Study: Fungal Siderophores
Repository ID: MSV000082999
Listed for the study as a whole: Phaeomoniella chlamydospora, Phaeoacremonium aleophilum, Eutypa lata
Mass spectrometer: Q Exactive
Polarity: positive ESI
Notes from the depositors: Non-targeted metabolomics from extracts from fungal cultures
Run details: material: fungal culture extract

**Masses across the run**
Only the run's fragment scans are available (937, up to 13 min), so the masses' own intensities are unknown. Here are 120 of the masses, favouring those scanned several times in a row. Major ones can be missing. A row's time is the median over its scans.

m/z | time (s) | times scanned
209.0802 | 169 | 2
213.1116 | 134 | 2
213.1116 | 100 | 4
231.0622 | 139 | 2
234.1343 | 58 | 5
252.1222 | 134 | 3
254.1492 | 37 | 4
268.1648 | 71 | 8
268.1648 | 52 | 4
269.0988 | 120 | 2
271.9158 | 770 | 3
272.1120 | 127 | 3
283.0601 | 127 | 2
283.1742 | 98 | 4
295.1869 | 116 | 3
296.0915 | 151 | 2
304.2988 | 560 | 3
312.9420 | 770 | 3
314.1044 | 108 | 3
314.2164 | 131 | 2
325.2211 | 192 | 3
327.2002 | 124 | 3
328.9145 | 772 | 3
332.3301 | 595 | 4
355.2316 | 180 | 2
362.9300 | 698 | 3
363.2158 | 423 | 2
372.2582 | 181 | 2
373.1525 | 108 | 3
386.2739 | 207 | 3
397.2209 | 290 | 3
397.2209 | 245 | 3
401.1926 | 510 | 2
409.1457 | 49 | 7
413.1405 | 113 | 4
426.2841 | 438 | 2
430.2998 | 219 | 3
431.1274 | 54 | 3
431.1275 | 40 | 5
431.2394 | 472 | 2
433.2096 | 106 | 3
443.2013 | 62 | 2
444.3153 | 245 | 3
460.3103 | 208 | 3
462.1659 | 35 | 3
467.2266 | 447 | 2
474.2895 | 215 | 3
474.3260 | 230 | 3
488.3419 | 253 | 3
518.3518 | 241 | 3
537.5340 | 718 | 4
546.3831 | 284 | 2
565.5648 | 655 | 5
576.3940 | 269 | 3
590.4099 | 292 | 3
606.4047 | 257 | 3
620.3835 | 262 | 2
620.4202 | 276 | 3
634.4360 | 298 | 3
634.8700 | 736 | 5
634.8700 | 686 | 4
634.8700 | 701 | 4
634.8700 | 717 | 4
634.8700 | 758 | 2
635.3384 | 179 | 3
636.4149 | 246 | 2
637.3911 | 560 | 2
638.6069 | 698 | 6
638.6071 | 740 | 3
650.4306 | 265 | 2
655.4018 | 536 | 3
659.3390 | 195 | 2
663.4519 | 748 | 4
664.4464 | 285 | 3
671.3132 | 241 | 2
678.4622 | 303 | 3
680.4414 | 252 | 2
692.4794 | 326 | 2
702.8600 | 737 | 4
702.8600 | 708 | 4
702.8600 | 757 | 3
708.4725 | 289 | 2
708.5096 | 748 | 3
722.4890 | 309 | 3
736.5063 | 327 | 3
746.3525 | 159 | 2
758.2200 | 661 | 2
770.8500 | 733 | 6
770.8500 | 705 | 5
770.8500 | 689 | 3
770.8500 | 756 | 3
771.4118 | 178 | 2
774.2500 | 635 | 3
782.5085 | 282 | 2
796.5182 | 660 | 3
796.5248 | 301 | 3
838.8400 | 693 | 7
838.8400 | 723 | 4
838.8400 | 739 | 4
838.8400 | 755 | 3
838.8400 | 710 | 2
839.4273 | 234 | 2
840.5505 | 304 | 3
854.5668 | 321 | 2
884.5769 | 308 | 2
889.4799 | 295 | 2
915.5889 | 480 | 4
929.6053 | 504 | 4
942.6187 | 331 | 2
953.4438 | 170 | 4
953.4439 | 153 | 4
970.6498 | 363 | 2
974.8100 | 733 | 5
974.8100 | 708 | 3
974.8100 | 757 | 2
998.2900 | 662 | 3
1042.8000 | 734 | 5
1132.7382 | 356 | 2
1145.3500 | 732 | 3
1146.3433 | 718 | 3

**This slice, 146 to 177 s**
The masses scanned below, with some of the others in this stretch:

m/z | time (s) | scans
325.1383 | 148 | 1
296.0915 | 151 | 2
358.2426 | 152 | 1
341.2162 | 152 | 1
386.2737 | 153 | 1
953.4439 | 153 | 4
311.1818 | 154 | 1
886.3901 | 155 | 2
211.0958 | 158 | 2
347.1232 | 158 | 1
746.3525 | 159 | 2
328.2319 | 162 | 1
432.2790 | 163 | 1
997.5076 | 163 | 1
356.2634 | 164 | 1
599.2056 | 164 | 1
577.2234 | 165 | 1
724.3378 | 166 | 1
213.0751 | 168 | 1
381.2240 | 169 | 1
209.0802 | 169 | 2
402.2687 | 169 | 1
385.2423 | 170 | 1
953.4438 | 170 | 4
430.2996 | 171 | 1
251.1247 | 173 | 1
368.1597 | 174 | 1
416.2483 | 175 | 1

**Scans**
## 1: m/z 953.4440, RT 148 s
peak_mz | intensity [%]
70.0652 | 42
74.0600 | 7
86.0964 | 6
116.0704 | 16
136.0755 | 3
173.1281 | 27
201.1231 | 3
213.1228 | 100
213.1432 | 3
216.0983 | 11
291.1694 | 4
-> By mass alone: 173.1281 C8H17N2O2+, 116.0704 C5H10NO2+, 86.0964 C5H12N+, 74.0600 C3H8NO+, 70.0652 C4H8N+. Often a marker: 70.0652 (proline immonium); isomers are possible.

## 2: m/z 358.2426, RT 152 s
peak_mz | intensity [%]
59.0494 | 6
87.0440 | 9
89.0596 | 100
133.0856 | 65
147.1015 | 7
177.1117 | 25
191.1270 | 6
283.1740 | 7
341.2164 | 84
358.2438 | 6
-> C15H36NO8+; most likely C15H32O8 as [M+NH4]+. No structure assigned. Class: Organooxygen compounds.
Fragment ions:
  m/z 358.2438 C15H36NO8+ (precursor)
  m/z 341.2164 C15H33O8+
  m/z 283.1740 C12H27O7+
  m/z 191.1270 C9H19O4+
  m/z 177.1117 C8H17O4+
  m/z 147.1015 C7H15O3+
  m/z 133.0856 C6H13O3+
  m/z 89.0596 C4H9O2+
  m/z 87.0440 C4H7O2+
  m/z 59.0494 C3H7O+

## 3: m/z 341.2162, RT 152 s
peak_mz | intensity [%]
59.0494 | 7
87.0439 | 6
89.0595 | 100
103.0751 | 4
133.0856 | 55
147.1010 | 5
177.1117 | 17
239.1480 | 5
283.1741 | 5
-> Appears at about the same time as scan 2, and together they fit one molecule, C15H32O8, as [M+NH4]+ there and [M+H]+ here. So this ion is probably C15H33O8+.
Fragment ions:
  m/z 283.1741 C12H27O7+
  m/z 239.1480 C10H23O6+
  m/z 177.1117 C8H17O4+
  m/z 147.1010 C7H15O3+
  m/z 133.0856 C6H13O3+
  m/z 89.0595 C4H9O2+
  m/z 87.0439 C4H7O2+
  m/z 59.0494 C3H7O+

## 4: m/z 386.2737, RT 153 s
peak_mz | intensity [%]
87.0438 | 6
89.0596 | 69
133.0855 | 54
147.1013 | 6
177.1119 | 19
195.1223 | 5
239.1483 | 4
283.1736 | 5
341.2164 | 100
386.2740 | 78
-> Mass differences fit C2H7N to 341.2164. By mass alone: 147.1013 C7H15O3+, 133.0855 C6H13O3+, 89.0596 C4H9O2+, 87.0438 C4H7O2+. Often a marker: 133.0855 (polyethylene glycol unit), 89.0596 (polyethylene glycol unit); isomers are possible.

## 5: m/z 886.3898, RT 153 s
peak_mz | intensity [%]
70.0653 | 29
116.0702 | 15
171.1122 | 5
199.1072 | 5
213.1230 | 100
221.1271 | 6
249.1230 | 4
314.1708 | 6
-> By mass alone: 171.1122 C8H15N2O2+, 116.0702 C5H10NO2+, 70.0653 C4H8N+. Often a marker: 70.0653 (proline immonium); isomers are possible.

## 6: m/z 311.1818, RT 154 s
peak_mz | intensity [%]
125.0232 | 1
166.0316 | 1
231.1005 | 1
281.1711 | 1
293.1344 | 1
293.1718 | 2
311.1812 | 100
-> Tentative composition C15H28NaO5+.

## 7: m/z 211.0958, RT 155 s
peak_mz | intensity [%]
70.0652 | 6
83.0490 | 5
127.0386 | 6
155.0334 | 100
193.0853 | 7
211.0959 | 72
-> C11H15O4+; most likely C11H14O4 as [M+H]+. No structure assigned.
Fragment ions:
  m/z 211.0959 C11H15O4+ (precursor)
  m/z 193.0853 C11H13O3+
  m/z 155.0334 C7H7O4+
  m/z 127.0386 C6H7O3+
  m/z 83.0490 C5H7O+

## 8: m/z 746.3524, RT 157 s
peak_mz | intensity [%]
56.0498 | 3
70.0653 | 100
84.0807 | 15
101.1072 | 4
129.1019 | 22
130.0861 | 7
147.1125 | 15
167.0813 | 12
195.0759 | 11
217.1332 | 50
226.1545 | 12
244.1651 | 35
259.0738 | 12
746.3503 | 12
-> The ion is C35H52N7O9S+. Class: Polypeptides.
Fragment ions:
  m/z 746.3503 C35H52N7O9S+ (precursor)
  m/z 244.1651 C11H22N3O3+
  m/z 226.1545 C11H20N3O2+
  m/z 217.1332 C13H17N2O+
  m/z 195.0759 C9H11N2O3+
  m/z 167.0813 C8H11N2O2+
  m/z 147.1125 C6H15N2O2+
  m/z 130.0861 C6H12NO2+
  m/z 129.1019 C6H13N2O+
  m/z 84.0807 C5H10N+
  m/z 70.0653 C4H8N+

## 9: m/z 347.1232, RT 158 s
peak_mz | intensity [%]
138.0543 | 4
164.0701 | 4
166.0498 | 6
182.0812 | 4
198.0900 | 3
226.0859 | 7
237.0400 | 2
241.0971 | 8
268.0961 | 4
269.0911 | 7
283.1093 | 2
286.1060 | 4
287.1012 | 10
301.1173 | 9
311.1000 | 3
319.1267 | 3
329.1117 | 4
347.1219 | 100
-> C17H19N2O6+; most likely C17H18N2O6 as [M+H]+. No structure assigned.
Fragment ions:
  m/z 347.1219 C17H19N2O6+ (precursor)
  m/z 329.1117 C17H17N2O5+
  m/z 301.1173 C16H17N2O4+
  m/z 287.1012 C15H15N2O4+
  m/z 286.1060 C16H16NO4+
  m/z 269.0911 C15H13N2O3+
  m/z 268.0961 C16H14NO3+
  m/z 241.0971 C14H13N2O2+
  m/z 226.0859 C14H12NO2+
  m/z 198.0900 C13H12NO+
  m/z 182.0812 C9H12NO3+
  m/z 166.0498 C8H8NO3+
  m/z 164.0701 C9H10NO2+
  m/z 138.0543 C7H8NO2+

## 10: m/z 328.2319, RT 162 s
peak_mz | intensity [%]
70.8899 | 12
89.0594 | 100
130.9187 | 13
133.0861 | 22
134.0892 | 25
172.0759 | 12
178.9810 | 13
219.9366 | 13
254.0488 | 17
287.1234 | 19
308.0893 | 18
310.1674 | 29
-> The ion is C14H34NO7+. This scan alone may not settle the call.

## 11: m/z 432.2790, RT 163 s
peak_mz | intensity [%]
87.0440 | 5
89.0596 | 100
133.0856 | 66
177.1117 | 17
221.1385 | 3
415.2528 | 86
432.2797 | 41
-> Likely Nonaethylene glycol, OCCOCCOCCOCCOCCOCCOCCOCCOCCO (C18H38O10, [M+NH4]+). Class: Organooxygen compounds.
Fragment ions:
  m/z 432.2797 C18H42NO10+ (precursor)
  m/z 415.2528 C18H39O10+
  m/z 177.1117 C8H17O4+ from *CCOCCOCCOCCO
  m/z 133.0856 C6H13O3+ from *CCOCCOCCO
  m/z 89.0596 C4H9O2+ from *CCOCCO
  m/z 87.0440 C4H7O2+
Structure candidates for C18H38O10 [M+NH4]+, most likely first:
  Nonaethylene glycol, OCCOCCOCCOCCOCCOCCOCCOCCOCCO, p=88%
  none of these, p=12%

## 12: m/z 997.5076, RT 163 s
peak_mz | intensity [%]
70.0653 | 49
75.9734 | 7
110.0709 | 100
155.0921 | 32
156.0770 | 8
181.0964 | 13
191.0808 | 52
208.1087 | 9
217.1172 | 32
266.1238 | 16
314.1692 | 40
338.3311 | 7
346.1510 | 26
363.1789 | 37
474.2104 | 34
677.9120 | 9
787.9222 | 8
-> C46H69N12O13+; most likely C46H68N12O13 as [M+H]+. No structure assigned.
Fragment ions:
  m/z 474.2104 C25H32NO8+
  m/z 314.1692 C12H22N6O4+•
  m/z 217.1172 C9H17N2O4+
  m/z 191.0808 C10H11N2O2+
  m/z 181.0964 C9H13N2O2+
  m/z 156.0770 C6H10N3O2+
  m/z 155.0921 C6H11N4O+
  m/z 110.0709 C5H8N3+
  m/z 70.0653 C4H8N+

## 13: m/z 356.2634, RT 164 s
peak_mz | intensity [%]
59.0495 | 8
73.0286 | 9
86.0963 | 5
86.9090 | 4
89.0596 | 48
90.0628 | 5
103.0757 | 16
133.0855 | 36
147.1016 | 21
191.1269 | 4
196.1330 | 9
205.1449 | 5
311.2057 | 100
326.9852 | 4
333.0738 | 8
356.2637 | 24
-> Tentative composition C16H38NO7+. Class: Organooxygen compounds.
Fragment ions:
  m/z 356.2637 C16H38NO7+ (precursor)
  m/z 311.2057 C14H31O7+
  m/z 191.1269 C9H19O4+
  m/z 147.1016 C7H15O3+
  m/z 133.0855 C6H13O3+
  m/z 103.0757 C5H11O2+
  m/z 89.0596 C4H9O2+
  m/z 73.0286 C3H5O2+
  m/z 59.0495 C3H7O+

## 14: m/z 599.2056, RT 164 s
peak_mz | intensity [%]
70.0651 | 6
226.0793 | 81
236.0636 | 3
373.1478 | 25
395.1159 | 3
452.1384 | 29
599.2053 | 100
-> C25H32N6NaO10+; most likely C25H32N6O10 as [M+Na]+. No structure assigned. Class: Polypeptides. This ion alone may not settle the call.
Fragment ions:
  m/z 599.2053 C25H32N6NaO10+ (precursor)
  m/z 452.1384 C16H23N5NaO9+
  m/z 226.0793 C7H13N3NaO4+
  m/z 70.0651 C4H8N+

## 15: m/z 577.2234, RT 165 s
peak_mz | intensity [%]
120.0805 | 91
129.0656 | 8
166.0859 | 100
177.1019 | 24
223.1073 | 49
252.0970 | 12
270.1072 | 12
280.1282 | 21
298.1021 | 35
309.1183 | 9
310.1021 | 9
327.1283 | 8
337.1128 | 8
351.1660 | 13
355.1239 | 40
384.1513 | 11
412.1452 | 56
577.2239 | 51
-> Elutes with scan 14, and together they fit one molecule, C25H32N6O10, as [M+Na]+ there and [M+H]+ here. So this ion is probably C25H33N6O10+.
Fragment ions:
  m/z 577.2239 C25H33N6O10+ (precursor)
  m/z 412.1452 C16H22N5O8+
  m/z 384.1513 C15H22N5O7+
  m/z 355.1239 C14H19N4O7+
  m/z 351.1660 C16H23N4O5+
  m/z 310.1021 C13H16N3O6+
  m/z 298.1021 C12H16N3O6+
  m/z 280.1282 C13H18N3O4+
  m/z 270.1072 C11H16N3O5+
  m/z 252.0970 C11H14N3O4+
  m/z 223.1073 C11H15N2O3+
  m/z 177.1019 C10H13N2O+
  m/z 166.0859 C9H12NO2+
  m/z 129.0656 C5H9N2O2+
  m/z 120.0805 C8H10N+
Structure candidates for C25H32N6O10 [M+H]+, most likely first:
  CC(NC(=O)C(CC(=O)O)NC(=O)C1CCC(=O)N1)C(=O)NCC(=O)NCC(=O)NC(Cc1ccccc1)C(=O)O (in silico), p=19%
  none of these, p=81%

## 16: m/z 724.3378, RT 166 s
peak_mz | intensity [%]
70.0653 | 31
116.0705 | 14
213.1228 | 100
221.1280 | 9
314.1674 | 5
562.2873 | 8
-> By mass alone: 116.0705 C5H10NO2+, 70.0653 C4H8N+. Often a marker: 70.0653 (proline immonium); isomers are possible.

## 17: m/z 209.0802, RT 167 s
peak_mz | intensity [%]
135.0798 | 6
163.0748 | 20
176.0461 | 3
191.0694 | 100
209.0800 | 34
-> C11H13O4+; most likely C11H12O4 as [M+H]+. No structure assigned.
Fragment ions:
  m/z 209.0800 C11H13O4+ (precursor)
  m/z 191.0694 C11H11O3+
  m/z 163.0748 C10H11O2+
  m/z 135.0798 C9H11O+

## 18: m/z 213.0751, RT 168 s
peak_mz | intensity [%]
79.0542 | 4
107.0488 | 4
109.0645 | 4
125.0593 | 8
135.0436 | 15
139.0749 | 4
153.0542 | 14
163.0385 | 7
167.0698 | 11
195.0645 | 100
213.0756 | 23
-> C10H13O5+; most likely C10H12O5 as [M+H]+. No structure assigned.
Fragment ions:
  m/z 213.0756 C10H13O5+ (precursor)
  m/z 195.0645 C10H11O4+
  m/z 167.0698 C9H11O3+
  m/z 163.0385 C9H7O3+
  m/z 153.0542 C8H9O3+
  m/z 139.0749 C8H11O2+
  m/z 135.0436 C8H7O2+
  m/z 125.0593 C7H9O2+
  m/z 107.0488 C7H7O+
  m/z 79.0542 C6H7+

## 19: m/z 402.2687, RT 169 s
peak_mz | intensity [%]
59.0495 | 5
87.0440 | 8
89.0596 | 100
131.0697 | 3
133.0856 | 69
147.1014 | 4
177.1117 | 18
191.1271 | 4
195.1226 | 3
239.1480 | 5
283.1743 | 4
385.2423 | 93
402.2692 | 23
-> C17H40NO9+; most likely C17H36O9 as [M+NH4]+. No structure assigned. Class: Organooxygen compounds.
Fragment ions:
  m/z 402.2692 C17H40NO9+ (precursor)
  m/z 385.2423 C17H37O9+
  m/z 283.1743 C12H27O7+
  m/z 239.1480 C10H23O6+
  m/z 191.1271 C9H19O4+
  m/z 177.1117 C8H17O4+
  m/z 147.1014 C7H15O3+
  m/z 133.0856 C6H13O3+
  m/z 89.0596 C4H9O2+
  m/z 87.0440 C4H7O2+
  m/z 59.0495 C3H7O+
Structure candidates for C17H36O9 [M+NH4]+, most likely first:
  COCCOCCOCCOCCOCCOCCOCCOCCO, p=23%
  OCCOCCOCCOCCCOCCOCCOCCOCCO (in silico), p=6%
  OCCOCCOCCCOCCOCCOCCOCCOCCO (in silico), p=3%
  none of these, p=68%

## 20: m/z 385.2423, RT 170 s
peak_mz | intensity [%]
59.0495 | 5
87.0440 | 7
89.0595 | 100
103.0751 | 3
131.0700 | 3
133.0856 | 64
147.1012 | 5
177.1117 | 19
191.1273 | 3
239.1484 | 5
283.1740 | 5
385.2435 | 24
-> Appears at about the same time as scan 19, and together they fit one molecule, C17H36O9, as [M+NH4]+ there and [M+H]+ here. The ion is then C17H37O9+.
Fragment ions:
  m/z 385.2435 C17H37O9+ (precursor)
  m/z 283.1740 C12H27O7+
  m/z 239.1484 C10H23O6+
  m/z 191.1273 C9H19O4+
  m/z 177.1117 C8H17O4+
  m/z 147.1012 C7H15O3+
  m/z 133.0856 C6H13O3+
  m/z 131.0700 C6H11O3+
  m/z 103.0751 C5H11O2+
  m/z 89.0595 C4H9O2+
  m/z 87.0440 C4H7O2+
  m/z 59.0495 C3H7O+

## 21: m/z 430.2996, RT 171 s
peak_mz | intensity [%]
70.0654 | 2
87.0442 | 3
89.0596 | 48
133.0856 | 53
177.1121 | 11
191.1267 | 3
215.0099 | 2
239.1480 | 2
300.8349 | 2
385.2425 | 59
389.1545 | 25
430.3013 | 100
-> Tentative composition C19H44NO9+.
Fragment ions:
  m/z 430.3013 C19H44NO9+ (precursor)
  m/z 385.2425 C17H37O9+
  m/z 191.1267 C9H19O4+
  m/z 177.1121 C8H17O4+
  m/z 133.0856 C6H13O3+
  m/z 89.0596 C4H9O2+
  m/z 87.0442 C4H7O2+
Structure candidates for C19H40O9 [M+NH4]+, most likely first:
  CC(C)OCCOCCOCCOCCOCCOCCOCCOCCO, p=12%
  CCCOCCOCCOCCOCCOCCOCCOCCOCCO, p=4%
  none of these, p=84%

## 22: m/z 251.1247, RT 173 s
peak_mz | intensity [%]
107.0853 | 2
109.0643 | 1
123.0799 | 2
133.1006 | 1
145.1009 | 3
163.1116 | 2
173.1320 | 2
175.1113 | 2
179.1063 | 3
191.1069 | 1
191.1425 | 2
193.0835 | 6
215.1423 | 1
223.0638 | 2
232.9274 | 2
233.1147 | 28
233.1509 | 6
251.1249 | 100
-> C12H20NaO4+; most likely C12H20O4 as [M+Na]+. No structure assigned.
Fragment ions:
  m/z 251.1249 C12H20NaO4+ (precursor)
  m/z 233.1147 C12H18NaO3+
  m/z 193.0835 C9H14NaO3+
  m/z 179.1063 C11H15O2+
  m/z 175.1113 C12H15O+
  m/z 163.1116 C11H15O+
  m/z 145.1009 C11H13+
  m/z 123.0799 C8H11O+
  m/z 107.0853 C8H11+

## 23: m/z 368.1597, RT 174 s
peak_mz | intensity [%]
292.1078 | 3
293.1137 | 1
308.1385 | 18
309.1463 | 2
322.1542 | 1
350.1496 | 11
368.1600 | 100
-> C20H22N3O4+; most likely C20H21N3O4 as [M+H]+. No structure assigned.
Fragment ions:
  m/z 368.1600 C20H22N3O4+ (precursor)
  m/z 350.1496 C20H20N3O3+
  m/z 322.1542 C19H20N3O2+
  m/z 309.1463 C18H19N3O2+•
  m/z 308.1385 C18H18N3O2+
  m/z 292.1078 C17H14N3O2+

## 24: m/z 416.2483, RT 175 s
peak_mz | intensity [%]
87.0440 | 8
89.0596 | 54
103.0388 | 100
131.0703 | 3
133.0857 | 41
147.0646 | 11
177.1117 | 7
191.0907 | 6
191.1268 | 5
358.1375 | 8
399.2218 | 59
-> C17H38NO10+; most likely C17H34O10 as [M+NH4]+. No structure assigned.
Fragment ions:
  m/z 399.2218 C17H35O10+
  m/z 191.1268 C9H19O4+
  m/z 191.0907 C8H15O5+
  m/z 177.1117 C8H17O4+
  m/z 147.0646 C6H11O4+
  m/z 133.0857 C6H13O3+
  m/z 103.0388 C4H7O3+
  m/z 89.0596 C4H9O2+
  m/z 87.0440 C4H7O2+
Structure candidates for C17H34O10 [M+NH4]+, most likely first:
  COC(=O)COCCOCCOCCOCCOCCOCCOCCO, p=37%
  O=C(O)CCOCCOCCOCCOCCOCCOCCOCCO, p=7%
  none of these, p=56%

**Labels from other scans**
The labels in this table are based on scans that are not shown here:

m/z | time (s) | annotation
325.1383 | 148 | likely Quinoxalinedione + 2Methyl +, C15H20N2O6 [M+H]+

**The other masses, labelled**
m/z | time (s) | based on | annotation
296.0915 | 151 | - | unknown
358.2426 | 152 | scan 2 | probably C15H32O8 [M+NH4]+, in a PEG-type series, so probably a contaminant
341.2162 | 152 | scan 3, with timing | probably [M+H]+ of the molecule that gives 358.2426 (C15H32O8), in a PEG-type series, so probably a contaminant
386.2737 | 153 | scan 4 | unknown
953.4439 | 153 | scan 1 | unknown
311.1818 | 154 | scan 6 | tentatively C15H28NaO5+
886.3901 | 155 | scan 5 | unknown
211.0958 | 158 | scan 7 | probably C11H14O4 [M+H]+
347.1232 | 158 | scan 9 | probably C17H18N2O6 [M+H]+
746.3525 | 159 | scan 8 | C35H52N7O9S+
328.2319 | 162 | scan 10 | probably C14H34NO7+, in a PEG-type series, so probably a contaminant
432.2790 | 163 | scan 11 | likely Nonaethylene glycol, C18H38O10 [M+NH4]+, usually a lab contaminant
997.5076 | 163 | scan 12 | probably C46H68N12O13 [M+H]+
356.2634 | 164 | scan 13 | tentatively C16H38NO7+
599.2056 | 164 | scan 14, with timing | probably [M+Na]+ of the molecule that gives 577.2234 (C25H32N6O10)
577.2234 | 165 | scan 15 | probably C25H32N6O10 [M+H]+
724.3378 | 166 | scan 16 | unknown
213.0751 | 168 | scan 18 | probably C10H12O5 [M+H]+
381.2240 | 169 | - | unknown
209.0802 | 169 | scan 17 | probably C11H12O4 [M+H]+
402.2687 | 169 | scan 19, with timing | probably [M+NH4]+ of the molecule that gives 385.2423 (C17H36O9)
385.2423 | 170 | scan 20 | probably C17H36O9 [M+H]+
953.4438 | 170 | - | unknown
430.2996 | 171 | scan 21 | tentatively C19H44NO9+
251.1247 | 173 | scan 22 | probably C12H20O4 [M+Na]+
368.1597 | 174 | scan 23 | probably C20H21N3O4 [M+H]+
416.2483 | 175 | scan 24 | probably C17H34O10 [M+NH4]+

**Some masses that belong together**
- At 152 s, 2 masses probably come from one molecule, C15H32O8, in a PEG-type series, so probably a contaminant: 358.2426 [M+NH4]+ and 341.2162 [M+H]+.
- At 165 s, 2 masses probably come from one molecule, C25H32N6O10: 577.2234 [M+H]+ and 599.2056 [M+Na]+.
- At 170 s, 2 masses probably come from one molecule, C17H36O9: 385.2423 [M+H]+ and 402.2687 [M+NH4]+.